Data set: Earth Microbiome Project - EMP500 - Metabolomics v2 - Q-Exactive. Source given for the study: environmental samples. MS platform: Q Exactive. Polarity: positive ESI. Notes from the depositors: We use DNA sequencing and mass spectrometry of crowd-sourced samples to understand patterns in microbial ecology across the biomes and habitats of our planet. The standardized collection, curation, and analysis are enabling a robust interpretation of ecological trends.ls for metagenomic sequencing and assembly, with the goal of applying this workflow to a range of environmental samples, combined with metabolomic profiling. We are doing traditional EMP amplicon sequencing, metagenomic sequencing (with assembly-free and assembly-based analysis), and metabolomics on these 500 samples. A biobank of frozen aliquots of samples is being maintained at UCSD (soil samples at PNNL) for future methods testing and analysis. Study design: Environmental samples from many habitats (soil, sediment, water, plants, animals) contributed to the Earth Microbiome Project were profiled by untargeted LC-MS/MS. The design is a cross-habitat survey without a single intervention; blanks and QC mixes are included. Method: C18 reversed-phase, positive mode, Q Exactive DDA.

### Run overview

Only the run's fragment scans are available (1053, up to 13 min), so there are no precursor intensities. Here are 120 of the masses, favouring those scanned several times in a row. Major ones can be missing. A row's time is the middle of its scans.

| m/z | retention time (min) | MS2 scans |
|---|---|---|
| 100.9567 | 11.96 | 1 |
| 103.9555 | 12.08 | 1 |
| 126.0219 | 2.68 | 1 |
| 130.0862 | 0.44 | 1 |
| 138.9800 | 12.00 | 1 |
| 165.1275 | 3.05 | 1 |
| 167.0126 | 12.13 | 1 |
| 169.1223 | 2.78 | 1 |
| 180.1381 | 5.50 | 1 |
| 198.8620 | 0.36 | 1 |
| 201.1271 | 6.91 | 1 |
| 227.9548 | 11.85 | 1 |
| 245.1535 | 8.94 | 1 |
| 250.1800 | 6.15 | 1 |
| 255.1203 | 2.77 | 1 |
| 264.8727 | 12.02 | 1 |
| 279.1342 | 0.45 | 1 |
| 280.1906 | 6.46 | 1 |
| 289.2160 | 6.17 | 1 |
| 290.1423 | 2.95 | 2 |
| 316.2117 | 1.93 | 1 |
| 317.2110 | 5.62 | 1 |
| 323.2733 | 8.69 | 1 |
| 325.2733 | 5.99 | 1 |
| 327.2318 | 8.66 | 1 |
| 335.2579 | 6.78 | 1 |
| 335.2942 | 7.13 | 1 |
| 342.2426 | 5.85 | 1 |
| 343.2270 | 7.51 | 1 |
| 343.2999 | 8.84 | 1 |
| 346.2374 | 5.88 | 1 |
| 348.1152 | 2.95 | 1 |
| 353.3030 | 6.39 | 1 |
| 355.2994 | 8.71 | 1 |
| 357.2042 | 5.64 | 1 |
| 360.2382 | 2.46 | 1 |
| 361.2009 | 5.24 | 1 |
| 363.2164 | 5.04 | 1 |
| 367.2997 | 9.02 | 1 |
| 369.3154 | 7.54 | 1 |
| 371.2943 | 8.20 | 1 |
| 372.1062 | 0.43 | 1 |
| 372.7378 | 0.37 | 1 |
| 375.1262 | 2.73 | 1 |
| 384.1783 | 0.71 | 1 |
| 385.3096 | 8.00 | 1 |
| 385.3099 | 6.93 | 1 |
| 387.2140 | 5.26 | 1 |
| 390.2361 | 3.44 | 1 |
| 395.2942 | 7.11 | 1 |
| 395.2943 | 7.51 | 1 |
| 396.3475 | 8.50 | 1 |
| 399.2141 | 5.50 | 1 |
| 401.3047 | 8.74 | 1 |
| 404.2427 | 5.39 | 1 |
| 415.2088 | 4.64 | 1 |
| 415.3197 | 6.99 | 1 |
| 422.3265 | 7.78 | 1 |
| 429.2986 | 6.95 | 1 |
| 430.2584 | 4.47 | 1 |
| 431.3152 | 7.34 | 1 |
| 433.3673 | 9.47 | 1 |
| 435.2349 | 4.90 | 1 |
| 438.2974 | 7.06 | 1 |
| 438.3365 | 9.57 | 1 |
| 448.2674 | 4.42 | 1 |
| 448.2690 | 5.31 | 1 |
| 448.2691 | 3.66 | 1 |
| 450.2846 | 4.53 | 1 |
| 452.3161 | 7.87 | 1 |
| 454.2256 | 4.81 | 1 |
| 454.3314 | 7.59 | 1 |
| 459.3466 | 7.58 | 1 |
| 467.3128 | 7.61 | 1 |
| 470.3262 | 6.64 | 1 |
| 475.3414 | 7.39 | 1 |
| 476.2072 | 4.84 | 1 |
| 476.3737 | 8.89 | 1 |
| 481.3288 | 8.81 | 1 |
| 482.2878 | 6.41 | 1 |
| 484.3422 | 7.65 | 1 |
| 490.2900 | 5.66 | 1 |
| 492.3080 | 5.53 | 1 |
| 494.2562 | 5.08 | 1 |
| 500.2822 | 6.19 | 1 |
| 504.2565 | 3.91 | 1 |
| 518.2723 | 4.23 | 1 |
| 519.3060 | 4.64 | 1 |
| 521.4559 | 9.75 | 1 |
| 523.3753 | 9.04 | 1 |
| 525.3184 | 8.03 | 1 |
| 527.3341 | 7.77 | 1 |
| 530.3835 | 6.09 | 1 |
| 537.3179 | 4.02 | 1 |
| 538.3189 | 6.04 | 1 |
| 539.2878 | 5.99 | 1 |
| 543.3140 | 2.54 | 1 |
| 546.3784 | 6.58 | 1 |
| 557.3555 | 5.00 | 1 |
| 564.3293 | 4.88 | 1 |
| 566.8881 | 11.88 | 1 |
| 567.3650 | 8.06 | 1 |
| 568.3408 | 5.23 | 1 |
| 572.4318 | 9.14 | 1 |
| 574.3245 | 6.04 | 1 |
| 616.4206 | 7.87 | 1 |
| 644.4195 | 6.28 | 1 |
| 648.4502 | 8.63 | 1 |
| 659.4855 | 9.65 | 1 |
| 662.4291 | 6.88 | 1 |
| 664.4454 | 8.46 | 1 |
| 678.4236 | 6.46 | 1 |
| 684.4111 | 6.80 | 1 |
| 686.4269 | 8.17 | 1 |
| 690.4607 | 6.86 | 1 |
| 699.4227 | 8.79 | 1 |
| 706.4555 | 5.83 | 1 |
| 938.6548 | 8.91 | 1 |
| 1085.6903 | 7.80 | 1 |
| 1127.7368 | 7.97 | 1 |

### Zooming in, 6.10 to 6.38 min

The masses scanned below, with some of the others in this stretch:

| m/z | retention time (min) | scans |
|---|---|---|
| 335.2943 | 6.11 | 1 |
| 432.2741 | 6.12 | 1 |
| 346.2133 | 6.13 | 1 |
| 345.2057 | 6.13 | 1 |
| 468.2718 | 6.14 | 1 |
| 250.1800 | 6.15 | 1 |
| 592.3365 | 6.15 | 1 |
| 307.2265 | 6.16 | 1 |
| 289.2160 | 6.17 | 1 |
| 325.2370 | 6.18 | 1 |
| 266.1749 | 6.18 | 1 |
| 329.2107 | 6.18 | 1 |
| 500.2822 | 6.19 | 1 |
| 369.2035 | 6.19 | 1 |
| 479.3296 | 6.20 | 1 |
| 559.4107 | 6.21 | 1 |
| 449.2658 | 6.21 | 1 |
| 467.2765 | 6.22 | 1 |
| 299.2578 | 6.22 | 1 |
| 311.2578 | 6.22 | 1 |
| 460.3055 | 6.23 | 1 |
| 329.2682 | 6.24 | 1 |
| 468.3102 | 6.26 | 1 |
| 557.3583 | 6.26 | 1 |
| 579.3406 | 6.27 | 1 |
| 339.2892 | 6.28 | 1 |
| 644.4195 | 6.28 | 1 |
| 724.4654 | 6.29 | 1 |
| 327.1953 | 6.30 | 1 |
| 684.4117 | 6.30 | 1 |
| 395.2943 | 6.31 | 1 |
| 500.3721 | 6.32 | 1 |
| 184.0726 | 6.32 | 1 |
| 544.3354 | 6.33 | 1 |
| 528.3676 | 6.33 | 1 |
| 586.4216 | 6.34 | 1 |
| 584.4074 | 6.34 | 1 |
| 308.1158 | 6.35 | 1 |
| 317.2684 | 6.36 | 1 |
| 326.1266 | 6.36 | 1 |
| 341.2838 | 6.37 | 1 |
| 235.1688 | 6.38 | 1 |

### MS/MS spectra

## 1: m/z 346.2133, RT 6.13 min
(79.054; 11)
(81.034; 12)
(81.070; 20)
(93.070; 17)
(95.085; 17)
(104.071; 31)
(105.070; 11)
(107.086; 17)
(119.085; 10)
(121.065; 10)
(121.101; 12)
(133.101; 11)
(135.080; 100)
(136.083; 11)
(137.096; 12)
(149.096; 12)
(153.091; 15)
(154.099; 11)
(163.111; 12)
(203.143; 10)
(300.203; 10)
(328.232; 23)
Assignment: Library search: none. No confident formula. Low-mass fragments fit 163.111 C11H15O+, 149.096 C10H13O+, 137.096 C9H13O+, 135.080 C9H11O+, 121.065 C8H9O+, 119.085 C9H11+, 107.086 C8H11+, 105.070 C8H9+, 104.071 C4H10NO2+, 95.085 C7H11+, 93.070 C7H9+, 81.070 C6H9+, 81.034 C5H5O+, 79.054 C6H7+.

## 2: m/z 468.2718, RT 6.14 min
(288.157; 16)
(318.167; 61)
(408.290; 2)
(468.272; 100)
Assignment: Tentatively the lipid LPS O-15:1 (C21H42NO8P, [M+H]+). This scan alone may not settle the call.
Peak formulas, by exact mass: 468.272 = C21H43NO8P+ (precursor); 318.167 = C11H29NO7P+; 288.157 = C10H27NO6P+

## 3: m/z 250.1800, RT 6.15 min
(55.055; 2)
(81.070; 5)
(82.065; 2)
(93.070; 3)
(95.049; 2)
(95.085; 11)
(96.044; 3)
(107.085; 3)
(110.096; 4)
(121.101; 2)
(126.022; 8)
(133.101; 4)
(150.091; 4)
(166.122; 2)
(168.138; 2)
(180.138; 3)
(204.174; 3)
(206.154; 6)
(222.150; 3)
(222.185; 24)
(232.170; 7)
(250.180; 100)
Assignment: Ion formula C15H24NO2+; adduct and structure open.
Peak formulas, by exact mass: 250.180 = C15H24NO2+ (precursor); 232.170 = C15H22NO+ (loss of H2O); 222.185 = C14H24NO+ (loss of CO); 222.150 = C13H20NO2+ (loss of C2H4); 206.154 = C13H20NO+ (loss of C2H4O); 204.174 = C14H22N+ (loss of CH2O2); 180.138 = C11H18NO+ (loss of C4H6O); 168.138 = C10H18NO+ (loss of C5H6O); 166.122 = C10H16NO+ (loss of C5H8O); 150.091 = C9H12NO+; 110.096 = C7H12N+; 107.085 = C8H11+; 96.044 = C5H6NO+; 95.085 = C7H11+; 95.049 = C6H7O+; 93.070 = C7H9+; 82.065 = C5H8N+; 81.070 = C6H9+; 55.055 = C4H7+

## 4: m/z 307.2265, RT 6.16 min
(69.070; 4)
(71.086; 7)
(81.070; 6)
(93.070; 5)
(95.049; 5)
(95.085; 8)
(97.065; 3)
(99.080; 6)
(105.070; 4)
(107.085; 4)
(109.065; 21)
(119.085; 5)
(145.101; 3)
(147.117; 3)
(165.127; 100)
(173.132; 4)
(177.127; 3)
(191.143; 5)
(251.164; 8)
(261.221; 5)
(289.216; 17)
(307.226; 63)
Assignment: Ion formula C19H31O3+; adduct and structure open.
Peak formulas, by exact mass: 307.226 = C19H31O3+ (precursor); 289.216 = C19H29O2+ (loss of H2O); 261.221 = C18H29O+ (loss of CH2O2); 251.164 = C15H23O3+ (loss of C4H8); 191.143 = C13H19O+; 165.127 = C11H17O+; 119.085 = C9H11+; 109.065 = C7H9O+; 107.085 = C8H11+; 99.080 = C6H11O+; 95.085 = C7H11+; 95.049 = C6H7O+; 93.070 = C7H9+; 81.070 = C6H9+; 71.086 = C5H11+; 69.070 = C5H9+

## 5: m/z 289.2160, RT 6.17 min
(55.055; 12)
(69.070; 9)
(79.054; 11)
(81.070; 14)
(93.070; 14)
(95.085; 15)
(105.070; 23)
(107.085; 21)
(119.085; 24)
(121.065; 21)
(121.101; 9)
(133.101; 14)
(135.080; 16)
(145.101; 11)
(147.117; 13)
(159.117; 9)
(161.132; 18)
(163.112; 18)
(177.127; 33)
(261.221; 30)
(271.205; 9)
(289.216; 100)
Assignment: Ion formula C19H29O2+; adduct and structure open.
Peak formulas, by exact mass: 289.216 = C19H29O2+ (precursor); 271.205 = C19H27O+ (loss of H2O); 261.221 = C18H29O+ (loss of CO); 177.127 = C12H17O+; 163.112 = C11H15O+; 161.132 = C12H17+; 159.117 = C12H15+; 147.117 = C11H15+; 145.101 = C11H13+; 135.080 = C9H11O+; 121.065 = C8H9O+; 119.085 = C9H11+; 107.085 = C8H11+; 105.070 = C8H9+; 95.085 = C7H11+; 93.070 = C7H9+; 81.070 = C6H9+; 79.054 = C6H7+; 69.070 = C5H9+; 55.055 = C4H7+

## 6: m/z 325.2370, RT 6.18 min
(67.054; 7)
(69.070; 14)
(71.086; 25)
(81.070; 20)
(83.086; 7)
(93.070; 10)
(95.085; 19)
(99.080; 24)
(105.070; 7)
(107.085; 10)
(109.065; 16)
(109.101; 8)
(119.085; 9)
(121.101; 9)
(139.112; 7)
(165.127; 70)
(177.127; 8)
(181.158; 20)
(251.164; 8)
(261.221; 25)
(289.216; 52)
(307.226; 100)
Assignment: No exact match. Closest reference: FA 18:2;O ([M+H]+ 297.2424), shifted by +27.9949 (+CO). Formula C19H32O4, [M+H]+. The scaffold is a hypothesis.
Peak formulas, by exact mass: 307.226 = C19H31O3+ (loss of H2O); 289.216 = C19H29O2+ (loss of 2 H2O); 261.221 = C18H29O+ (loss of CH2O2 + H2O); 181.158 = C12H21O+; 177.127 = C12H17O+; 165.127 = C11H17O+; 119.085 = C9H11+; 109.101 = C8H13+; 109.065 = C7H9O+; 107.085 = C8H11+; 105.070 = C8H9+; 99.080 = C6H11O+; 95.085 = C7H11+; 93.070 = C7H9+; 83.086 = C6H11+; 81.070 = C6H9+; 71.086 = C5H11+; 69.070 = C5H9+; 67.054 = C5H7+

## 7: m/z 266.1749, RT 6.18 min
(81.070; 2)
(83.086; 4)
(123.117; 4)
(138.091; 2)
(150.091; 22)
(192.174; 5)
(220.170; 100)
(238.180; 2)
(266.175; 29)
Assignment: C15H24NO3+; most likely C15H23NO3 as [M+H]+. No structure assigned.
Peak formulas, by exact mass: 266.175 = C15H24NO3+ (precursor); 220.170 = C14H22NO+ (loss of CH2O2); 192.174 = C13H22N+ (loss of C2H2O3); 150.091 = C9H12NO+

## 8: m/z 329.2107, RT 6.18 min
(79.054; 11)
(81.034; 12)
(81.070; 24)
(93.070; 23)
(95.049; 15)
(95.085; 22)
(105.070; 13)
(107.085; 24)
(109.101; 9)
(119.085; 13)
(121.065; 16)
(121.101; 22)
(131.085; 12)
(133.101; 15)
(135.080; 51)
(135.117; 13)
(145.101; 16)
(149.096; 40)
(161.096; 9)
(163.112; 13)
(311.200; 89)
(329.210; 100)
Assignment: Ion formula C21H29O3+; adduct and structure open.
Peak formulas, by exact mass: 329.210 = C21H29O3+ (precursor); 311.200 = C21H27O2+ (loss of H2O); 163.112 = C11H15O+; 161.096 = C11H13O+; 149.096 = C10H13O+; 145.101 = C11H13+; 135.080 = C9H11O+; 131.085 = C10H11+; 121.065 = C8H9O+; 119.085 = C9H11+; 109.101 = C8H13+; 107.085 = C8H11+; 105.070 = C8H9+; 95.085 = C7H11+; 95.049 = C6H7O+; 93.070 = C7H9+; 81.070 = C6H9+; 81.034 = C5H5O+; 79.054 = C6H7+

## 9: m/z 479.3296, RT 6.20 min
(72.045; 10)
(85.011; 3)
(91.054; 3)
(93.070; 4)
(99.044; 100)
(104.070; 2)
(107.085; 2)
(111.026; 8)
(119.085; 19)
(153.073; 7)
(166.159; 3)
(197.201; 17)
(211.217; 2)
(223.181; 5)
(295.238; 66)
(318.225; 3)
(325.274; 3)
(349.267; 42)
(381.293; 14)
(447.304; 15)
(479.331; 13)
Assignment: C27H47N2O3S+ fits the precursor's mass; [M+H]+ of C27H46N2O3S. Structure not assigned.
Peak formulas, by exact mass: 479.331 = C27H47N2O3S+ (precursor); 447.304 = C26H43N2O2S+ (loss of CH4O); 381.293 = C22H41N2OS+ (loss of C5H6O2); 349.267 = C21H37N2S+; 295.238 = C17H31N2O2+; 223.181 = C13H23N2O+; 197.201 = C12H25N2+; 153.073 = C9H13S+; 119.085 = C9H11+; 111.026 = C6H7S+; 99.044 = C5H7O2+; 72.045 = C3H6NO+

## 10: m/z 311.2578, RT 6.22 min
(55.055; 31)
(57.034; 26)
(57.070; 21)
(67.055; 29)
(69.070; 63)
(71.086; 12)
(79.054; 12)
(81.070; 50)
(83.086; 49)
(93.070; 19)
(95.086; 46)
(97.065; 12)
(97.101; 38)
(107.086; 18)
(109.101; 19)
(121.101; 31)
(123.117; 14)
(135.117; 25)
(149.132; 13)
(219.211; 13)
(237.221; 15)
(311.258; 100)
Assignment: Ion formula C19H35O3+; adduct and structure open. Likely class: Glycerolipids.
Peak formulas, by exact mass: 311.258 = C19H35O3+ (precursor); 237.221 = C16H29O+ (loss of C3H6O2); 219.211 = C16H27+ (loss of C3H8O3); 149.132 = C11H17+; 109.101 = C8H13+; 107.086 = C8H11+; 97.101 = C7H13+; 97.065 = C6H9O+; 95.086 = C7H11+; 93.070 = C7H9+; 83.086 = C6H11+; 81.070 = C6H9+; 79.054 = C6H7+; 71.086 = C5H11+; 69.070 = C5H9+; 67.055 = C5H7+; 57.070 = C4H9+; 57.034 = C3H5O+; 55.055 = C4H7+

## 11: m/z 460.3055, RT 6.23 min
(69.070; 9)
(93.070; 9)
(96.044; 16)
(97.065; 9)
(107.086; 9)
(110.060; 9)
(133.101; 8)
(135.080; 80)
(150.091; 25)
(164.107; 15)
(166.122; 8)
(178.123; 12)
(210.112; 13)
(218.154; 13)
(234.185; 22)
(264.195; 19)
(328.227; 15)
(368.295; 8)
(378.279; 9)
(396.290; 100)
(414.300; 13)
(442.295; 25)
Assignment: Ion formula C27H42NO5+; adduct and structure open.
Peak formulas, by exact mass: 442.295 = C27H40NO4+ (loss of H2O); 414.300 = C26H40NO3+ (loss of CH2O2); 396.290 = C26H38NO2+ (loss of CH2O2 + H2O); 378.279 = C26H36NO+; 368.295 = C25H38NO+ (loss of C2H4O4); 328.227 = C21H30NO2+; 264.195 = C16H26NO2+; 234.185 = C15H24NO+; 218.154 = C14H20NO+; 210.112 = C11H16NO3+; 178.123 = C11H16NO+; 166.122 = C10H16NO+; 164.107 = C10H14NO+; 150.091 = C9H12NO+; 135.080 = C9H11O+; 110.060 = C6H8NO+; 107.086 = C8H11+; 97.065 = C6H9O+; 96.044 = C5H6NO+; 93.070 = C7H9+; 69.070 = C5H9+

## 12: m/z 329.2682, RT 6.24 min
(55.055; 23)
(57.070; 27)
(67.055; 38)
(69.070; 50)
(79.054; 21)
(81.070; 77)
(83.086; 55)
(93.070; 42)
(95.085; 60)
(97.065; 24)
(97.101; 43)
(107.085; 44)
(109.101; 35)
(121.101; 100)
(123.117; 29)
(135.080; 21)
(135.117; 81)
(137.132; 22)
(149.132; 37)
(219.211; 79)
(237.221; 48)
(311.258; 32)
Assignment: C19H37O4+; most likely C19H36O4 as [M+H]+. No structure assigned.
Peak formulas, by exact mass: 311.258 = C19H35O3+ (loss of H2O); 237.221 = C16H29O+ (loss of C3H8O3); 219.211 = C16H27+; 149.132 = C11H17+; 137.132 = C10H17+; 135.080 = C9H11O+; 109.101 = C8H13+; 107.085 = C8H11+; 97.101 = C7H13+; 97.065 = C6H9O+; 95.085 = C7H11+; 93.070 = C7H9+; 83.086 = C6H11+; 81.070 = C6H9+; 79.054 = C6H7+; 69.070 = C5H9+; 67.055 = C5H7+; 57.070 = C4H9+; 55.055 = C4H7+

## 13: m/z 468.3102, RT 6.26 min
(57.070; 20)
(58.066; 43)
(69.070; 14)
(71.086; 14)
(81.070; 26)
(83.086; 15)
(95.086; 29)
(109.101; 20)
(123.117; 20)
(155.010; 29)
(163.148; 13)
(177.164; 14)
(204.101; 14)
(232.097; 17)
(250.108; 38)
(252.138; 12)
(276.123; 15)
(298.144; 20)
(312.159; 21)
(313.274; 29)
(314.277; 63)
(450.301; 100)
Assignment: Ion formula C29H42NO4+; adduct and structure open. This scan alone may not settle the call.
Peak formulas, by exact mass: 450.301 = C29H40NO3+ (loss of H2O); 313.274 = C19H37O3+; 312.159 = C19H22NO3+; 298.144 = C18H20NO3+; 276.123 = C15H18NO4+; 252.138 = C17H18NO+; 250.108 = C13H16NO4+; 232.097 = C13H14NO3+; 204.101 = C12H14NO2+; 177.164 = C13H21+; 163.148 = C12H19+; 109.101 = C8H13+; 95.086 = C7H11+; 83.086 = C6H11+; 81.070 = C6H9+; 71.086 = C5H11+; 69.070 = C5H9+; 58.066 = C3H8N+; 57.070 = C4H9+

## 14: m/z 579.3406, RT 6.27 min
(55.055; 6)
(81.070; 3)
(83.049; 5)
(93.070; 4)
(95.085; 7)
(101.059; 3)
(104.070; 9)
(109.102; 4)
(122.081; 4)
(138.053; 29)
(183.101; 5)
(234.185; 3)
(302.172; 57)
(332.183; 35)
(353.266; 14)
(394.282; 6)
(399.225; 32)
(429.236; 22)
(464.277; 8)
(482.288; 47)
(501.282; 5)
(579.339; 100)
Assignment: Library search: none. No confident formula. Low-mass fragments fit 122.081 C4H12NO3+, 104.070 C4H10NO2+, 95.085 C7H11+, 93.070 C7H9+, 83.049 C5H7O+, 81.070 C6H9+, 55.055 C4H7+.

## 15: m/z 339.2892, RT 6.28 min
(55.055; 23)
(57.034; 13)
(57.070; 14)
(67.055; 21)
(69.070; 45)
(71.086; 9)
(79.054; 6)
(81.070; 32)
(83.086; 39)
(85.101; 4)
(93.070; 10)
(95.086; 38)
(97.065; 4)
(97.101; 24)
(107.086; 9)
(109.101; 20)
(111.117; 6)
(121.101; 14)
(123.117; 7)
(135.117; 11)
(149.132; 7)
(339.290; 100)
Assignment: Ion formula C21H39O3+; adduct and structure open. Likely class: Glycerolipids.
Peak formulas, by exact mass: 339.290 = C21H39O3+ (precursor); 149.132 = C11H17+; 111.117 = C8H15+; 109.101 = C8H13+; 107.086 = C8H11+; 97.101 = C7H13+; 97.065 = C6H9O+; 95.086 = C7H11+; 93.070 = C7H9+; 85.101 = C6H13+; 83.086 = C6H11+; 81.070 = C6H9+; 79.054 = C6H7+; 71.086 = C5H11+; 69.070 = C5H9+; 67.055 = C5H7+; 57.070 = C4H9+; 57.034 = C3H5O+; 55.055 = C4H7+

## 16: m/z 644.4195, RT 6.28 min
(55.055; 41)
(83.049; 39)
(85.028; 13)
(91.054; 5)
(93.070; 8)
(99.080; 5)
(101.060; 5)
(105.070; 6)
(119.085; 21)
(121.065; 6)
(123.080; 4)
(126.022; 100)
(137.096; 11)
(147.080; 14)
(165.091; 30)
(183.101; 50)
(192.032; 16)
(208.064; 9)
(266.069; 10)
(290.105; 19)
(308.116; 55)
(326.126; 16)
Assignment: Tentative composition C34H62NO8S+. Another ion of the same compound would help confirm this.
Peak formulas, by exact mass: 326.126 = C12H24NO7S+; 308.116 = C12H22NO6S+; 290.105 = C12H20NO5S+; 266.069 = C9H16NO6S+; 208.064 = C7H14NO4S+; 192.032 = C6H10NO4S+; 183.101 = C10H15O3+; 165.091 = C10H13O2+; 147.080 = C10H11O+; 137.096 = C9H13O+; 126.022 = C2H8NO3S+; 123.080 = C8H11O+; 121.065 = C8H9O+; 119.085 = C9H11+; 105.070 = C8H9+; 101.060 = C5H9O2+; 99.080 = C6H11O+; 93.070 = C7H9+; 91.054 = C7H7+; 85.028 = C4H5O2+; 83.049 = C5H7O+; 55.055 = C4H7+

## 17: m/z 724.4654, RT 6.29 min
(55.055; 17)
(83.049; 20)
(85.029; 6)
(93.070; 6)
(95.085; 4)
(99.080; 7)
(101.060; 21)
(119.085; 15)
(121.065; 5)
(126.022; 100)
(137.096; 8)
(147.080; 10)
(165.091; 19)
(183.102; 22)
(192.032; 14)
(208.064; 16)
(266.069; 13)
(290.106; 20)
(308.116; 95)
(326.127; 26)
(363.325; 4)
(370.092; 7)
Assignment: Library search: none. Candidate ion formulas, none certain: C36H70NO11S+ 0.65. If C36H70NO11S+: assigned product ions: 363.325 C24H43O2+, 326.127 C12H24NO7S+, 308.116 C12H22NO6S+, 290.106 C12H20NO5S+, 266.069 C9H16NO6S+, 208.064 C7H14NO4S+, 192.032 C6H10NO4S+, 183.102 C10H15O3+, 165.091 C10H13O2+, 147.080 C10H11O+, 137.096 C9H13O+, 121.065 C8H9O+, 119.085 C9H11+, 101.060 C5H9O2+, 99.080 C6H11O+, 95.085 C7H11+, 93.070 C7H9+, 85.029 C4H5O2+, 83.049 C5H7O+, 55.055 C4H7+.

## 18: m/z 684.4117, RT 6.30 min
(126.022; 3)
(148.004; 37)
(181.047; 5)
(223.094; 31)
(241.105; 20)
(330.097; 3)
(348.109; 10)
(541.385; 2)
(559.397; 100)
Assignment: Tentative composition C34H63NNaO9S+. Another ion of the same compound would help confirm this.
Peak formulas, by exact mass: 559.397 = C32H56NaO6+; 348.109 = C12H23NNaO7S+; 223.094 = C10H16NaO4+; 181.047 = C7H10NaO4+

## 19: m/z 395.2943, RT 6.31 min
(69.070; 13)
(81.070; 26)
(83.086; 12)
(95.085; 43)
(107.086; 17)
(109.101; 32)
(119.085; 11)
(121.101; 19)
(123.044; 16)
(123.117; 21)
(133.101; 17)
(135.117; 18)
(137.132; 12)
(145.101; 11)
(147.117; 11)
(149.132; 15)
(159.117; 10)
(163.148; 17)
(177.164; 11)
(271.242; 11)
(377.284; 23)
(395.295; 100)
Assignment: Ion formula C27H39O2+; adduct and structure open.
Chance of each structure for C27H40O3 [M+H-H2O]+: C=C1CCC2C(C)(CCC3C(C)(C)CCCC32C)C1CC(OC(C)=O)c1ccoc1: 14%; CCC1(C)CCCC2(C)C1CCC1(C)C2CC(O)C2(C)C3=C(C=CC12)C(C)OC3=O (in silico): 3%; other: 83%
Peak formulas, by exact mass: 395.295 = C27H39O2+ (precursor); 377.284 = C27H37O+ (loss of H2O); 271.242 = C20H31+; 177.164 = C13H21+; 163.148 = C12H19+; 159.117 = C12H15+; 149.132 = C11H17+; 147.117 = C11H15+; 145.101 = C11H13+; 137.132 = C10H17+; 123.044 = C7H7O2+; 119.085 = C9H11+; 109.101 = C8H13+; 107.086 = C8H11+; 95.085 = C7H11+; 83.086 = C6H11+; 81.070 = C6H9+; 69.070 = C5H9+

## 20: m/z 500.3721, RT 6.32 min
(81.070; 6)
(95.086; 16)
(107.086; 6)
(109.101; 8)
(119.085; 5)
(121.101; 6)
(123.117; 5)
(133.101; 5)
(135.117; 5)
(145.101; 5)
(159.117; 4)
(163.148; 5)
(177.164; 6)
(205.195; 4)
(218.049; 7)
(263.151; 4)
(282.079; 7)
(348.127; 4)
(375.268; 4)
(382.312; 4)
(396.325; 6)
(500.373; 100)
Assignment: Tentative composition C31H50NO4+. Another ion of the same compound would help confirm this.
Peak formulas, by exact mass: 500.373 = C31H50NO4+ (precursor); 396.325 = C27H42NO+; 263.151 = C15H21NO3+•; 205.195 = C15H25+; 177.164 = C13H21+; 163.148 = C12H19+; 159.117 = C12H15+; 145.101 = C11H13+; 119.085 = C9H11+; 109.101 = C8H13+; 107.086 = C8H11+; 95.086 = C7H11+; 81.070 = C6H9+

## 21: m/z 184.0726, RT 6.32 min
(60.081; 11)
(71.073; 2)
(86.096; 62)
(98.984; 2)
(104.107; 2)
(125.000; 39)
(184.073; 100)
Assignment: Ion formula C5H15NO4P+; adduct and structure open.
Peak formulas, by exact mass: 184.073 = C5H15NO4P+ (precursor); 125.000 = C2H6O4P+ (loss of C3H9N); 86.096 = C5H12N+ (loss of H3PO4); 60.081 = C3H10N+

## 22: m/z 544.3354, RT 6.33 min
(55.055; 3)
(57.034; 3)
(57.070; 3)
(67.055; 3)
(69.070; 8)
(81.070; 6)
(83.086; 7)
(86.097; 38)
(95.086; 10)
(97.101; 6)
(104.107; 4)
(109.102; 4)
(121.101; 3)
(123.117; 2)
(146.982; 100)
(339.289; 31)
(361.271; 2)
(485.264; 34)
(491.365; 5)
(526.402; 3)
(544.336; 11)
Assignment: Lipid LPC 18:1 (C26H52NO7P, [M+Na]+); chains and positions are not fixed.
Peak formulas, by exact mass: 544.336 = C26H52NNaO7P+ (precursor); 485.264 = C23H43NaO7P+ (loss of C3H9N); 339.289 = C21H39O3+; 146.982 = C2H5NaO4P+; 97.101 = C7H13+; 95.086 = C7H11+; 86.097 = C5H12N+; 83.086 = C6H11+; 81.070 = C6H9+; 69.070 = C5H9+

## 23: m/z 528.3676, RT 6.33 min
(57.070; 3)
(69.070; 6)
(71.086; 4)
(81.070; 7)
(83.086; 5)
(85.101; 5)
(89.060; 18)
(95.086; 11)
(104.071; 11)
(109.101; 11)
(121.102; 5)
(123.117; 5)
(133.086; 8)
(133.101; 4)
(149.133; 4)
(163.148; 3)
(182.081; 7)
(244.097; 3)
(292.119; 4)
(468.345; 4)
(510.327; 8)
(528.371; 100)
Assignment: Tentative composition C32H50NO5+.
Chance of each structure: ganoderic acid T-Q, CC(=O)OC1CC(C(C)CCC=C(C)C(=O)O)C2(C)CC=C3C(=CCC4C(C)(C)C(=O)CCC34C)C12C as [M+NH4]+: 6%; CC(C)CCCC(C)C1CCC2C3CC=C4CC(OC(=O)ON5C(=O)CCC5=O)CCC4(C)C3CCC12C as [M+H]+: 6%; other: 88%
Peak formulas, by exact mass: 528.371 = C32H50NO5+ (precursor); 244.097 = C14H14NO3+; 182.081 = C9H12NO3+; 163.148 = C12H19+; 149.133 = C11H17+; 109.101 = C8H13+; 104.071 = C4H10NO2+; 95.086 = C7H11+; 85.101 = C6H13+; 83.086 = C6H11+; 81.070 = C6H9+; 71.086 = C5H11+; 69.070 = C5H9+; 57.070 = C4H9+

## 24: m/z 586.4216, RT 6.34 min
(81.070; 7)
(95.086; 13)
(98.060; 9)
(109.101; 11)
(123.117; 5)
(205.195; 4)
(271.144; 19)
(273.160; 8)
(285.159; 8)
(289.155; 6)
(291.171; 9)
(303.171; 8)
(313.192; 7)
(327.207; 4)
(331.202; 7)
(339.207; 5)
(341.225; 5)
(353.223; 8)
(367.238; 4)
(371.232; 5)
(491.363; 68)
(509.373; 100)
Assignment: C34H56N3O5+; most likely C34H52N2O5 as [M+NH4]+. No structure assigned.
Peak formulas, by exact mass: 509.373 = C32H49N2O3+ (loss of C2H7NO2); 491.363 = C32H47N2O2+; 371.232 = C22H31N2O3+; 367.238 = C23H31N2O2+; 353.223 = C22H29N2O2+; 339.207 = C21H27N2O2+; 331.202 = C19H27N2O3+; 327.207 = C20H27N2O2+; 313.192 = C19H25N2O2+; 303.171 = C17H23N2O3+; 291.171 = C16H23N2O3+; 289.155 = C16H21N2O3+; 285.159 = C17H21N2O2+; 273.160 = C16H21N2O2+; 271.144 = C16H19N2O2+; 205.195 = C15H25+; 109.101 = C8H13+; 98.060 = C5H8NO+; 95.086 = C7H11+; 81.070 = C6H9+

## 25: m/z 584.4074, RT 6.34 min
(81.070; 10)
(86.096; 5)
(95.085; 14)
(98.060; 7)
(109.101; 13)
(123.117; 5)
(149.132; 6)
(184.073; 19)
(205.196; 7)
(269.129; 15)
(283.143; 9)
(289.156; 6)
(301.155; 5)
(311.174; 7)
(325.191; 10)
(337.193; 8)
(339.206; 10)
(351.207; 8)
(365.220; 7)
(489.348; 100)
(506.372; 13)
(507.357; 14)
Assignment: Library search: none. No confident formula. Low-mass fragments fit 149.132 C11H17+, 109.101 C8H13+, 98.060 C5H8NO+, 95.085 C7H11+, 81.070 C6H9+.

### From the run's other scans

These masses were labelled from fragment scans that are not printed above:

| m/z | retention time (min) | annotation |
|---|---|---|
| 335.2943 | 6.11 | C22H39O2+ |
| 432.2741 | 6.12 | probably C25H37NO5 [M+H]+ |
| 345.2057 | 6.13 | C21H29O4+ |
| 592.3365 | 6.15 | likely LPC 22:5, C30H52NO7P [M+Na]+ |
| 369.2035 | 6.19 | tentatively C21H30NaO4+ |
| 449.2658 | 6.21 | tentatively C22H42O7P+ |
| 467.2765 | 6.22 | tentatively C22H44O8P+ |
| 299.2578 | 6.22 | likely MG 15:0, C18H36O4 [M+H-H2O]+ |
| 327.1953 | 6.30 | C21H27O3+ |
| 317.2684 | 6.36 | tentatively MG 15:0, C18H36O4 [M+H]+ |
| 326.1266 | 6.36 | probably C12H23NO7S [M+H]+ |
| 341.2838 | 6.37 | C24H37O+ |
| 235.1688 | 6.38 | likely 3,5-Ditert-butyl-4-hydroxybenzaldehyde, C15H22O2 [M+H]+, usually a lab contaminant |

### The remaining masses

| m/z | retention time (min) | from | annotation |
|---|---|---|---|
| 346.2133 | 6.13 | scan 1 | unknown |
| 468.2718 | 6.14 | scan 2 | tentatively LPS O-15:1, C21H42NO8P [M+H]+ |
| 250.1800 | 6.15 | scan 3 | C15H24NO2+ |
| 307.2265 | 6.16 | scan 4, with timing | probably [M+H-H2O]+ of the molecule that gives 325.2370 (C19H32O4) |
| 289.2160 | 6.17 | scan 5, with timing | probably [M+H-2H2O]+ of the molecule that gives 325.2370 (C19H32O4) |
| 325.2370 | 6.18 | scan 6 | probably C19H32O4 [M+H]+ |
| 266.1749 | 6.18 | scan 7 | probably C15H23NO3 [M+H]+ |
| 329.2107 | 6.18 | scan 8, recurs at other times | C21H29O3+ (perhaps background, or a peak's tail) |
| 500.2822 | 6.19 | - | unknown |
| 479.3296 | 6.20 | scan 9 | probably C27H46N2O3S [M+H]+ |
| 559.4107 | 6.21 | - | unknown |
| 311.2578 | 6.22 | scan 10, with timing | probably [M+H-H2O]+ of the molecule that gives 329.2682 (C19H36O4) |
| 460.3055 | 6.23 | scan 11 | C27H42NO5+ |
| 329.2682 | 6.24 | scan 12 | probably C19H36O4 [M+H]+ |
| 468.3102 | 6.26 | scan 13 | probably C29H42NO4+ |
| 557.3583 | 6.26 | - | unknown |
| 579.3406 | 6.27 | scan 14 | unknown |
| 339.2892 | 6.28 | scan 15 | C21H39O3+ |
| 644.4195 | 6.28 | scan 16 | tentatively C34H62NO8S+ |
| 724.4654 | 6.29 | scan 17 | unknown |
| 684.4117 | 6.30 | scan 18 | tentatively C34H63NNaO9S+ |
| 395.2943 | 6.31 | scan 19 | C27H39O2+ |
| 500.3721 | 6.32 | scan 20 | tentatively C31H50NO4+ |
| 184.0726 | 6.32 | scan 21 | C5H15NO4P+ |
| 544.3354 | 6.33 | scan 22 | LPC 18:1, C26H52NO7P [M+Na]+ |
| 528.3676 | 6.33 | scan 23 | tentatively C32H50NO5+ |
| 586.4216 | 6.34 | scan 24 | probably C34H52N2O5 [M+NH4]+ |
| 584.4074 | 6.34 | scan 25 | unknown |
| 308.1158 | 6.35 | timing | probably [M+H-H2O]+ of the molecule that gives 326.1266 (C12H23NO7S) |

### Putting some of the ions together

- At 6.18 min, 3 masses probably come from one molecule, C19H32O4: 325.2370 [M+H]+, 307.2265 [M+H-H2O]+ and 289.2160 [M+H-2H2O]+.
- At 6.24 min, 2 masses probably come from one molecule, C19H36O4: 329.2682 [M+H]+ and 311.2578 [M+H-H2O]+.
- At 6.36 min, 2 masses probably come from one molecule, C12H23NO7S: 326.1266 [M+H]+ and 308.1158 [M+H-H2O]+.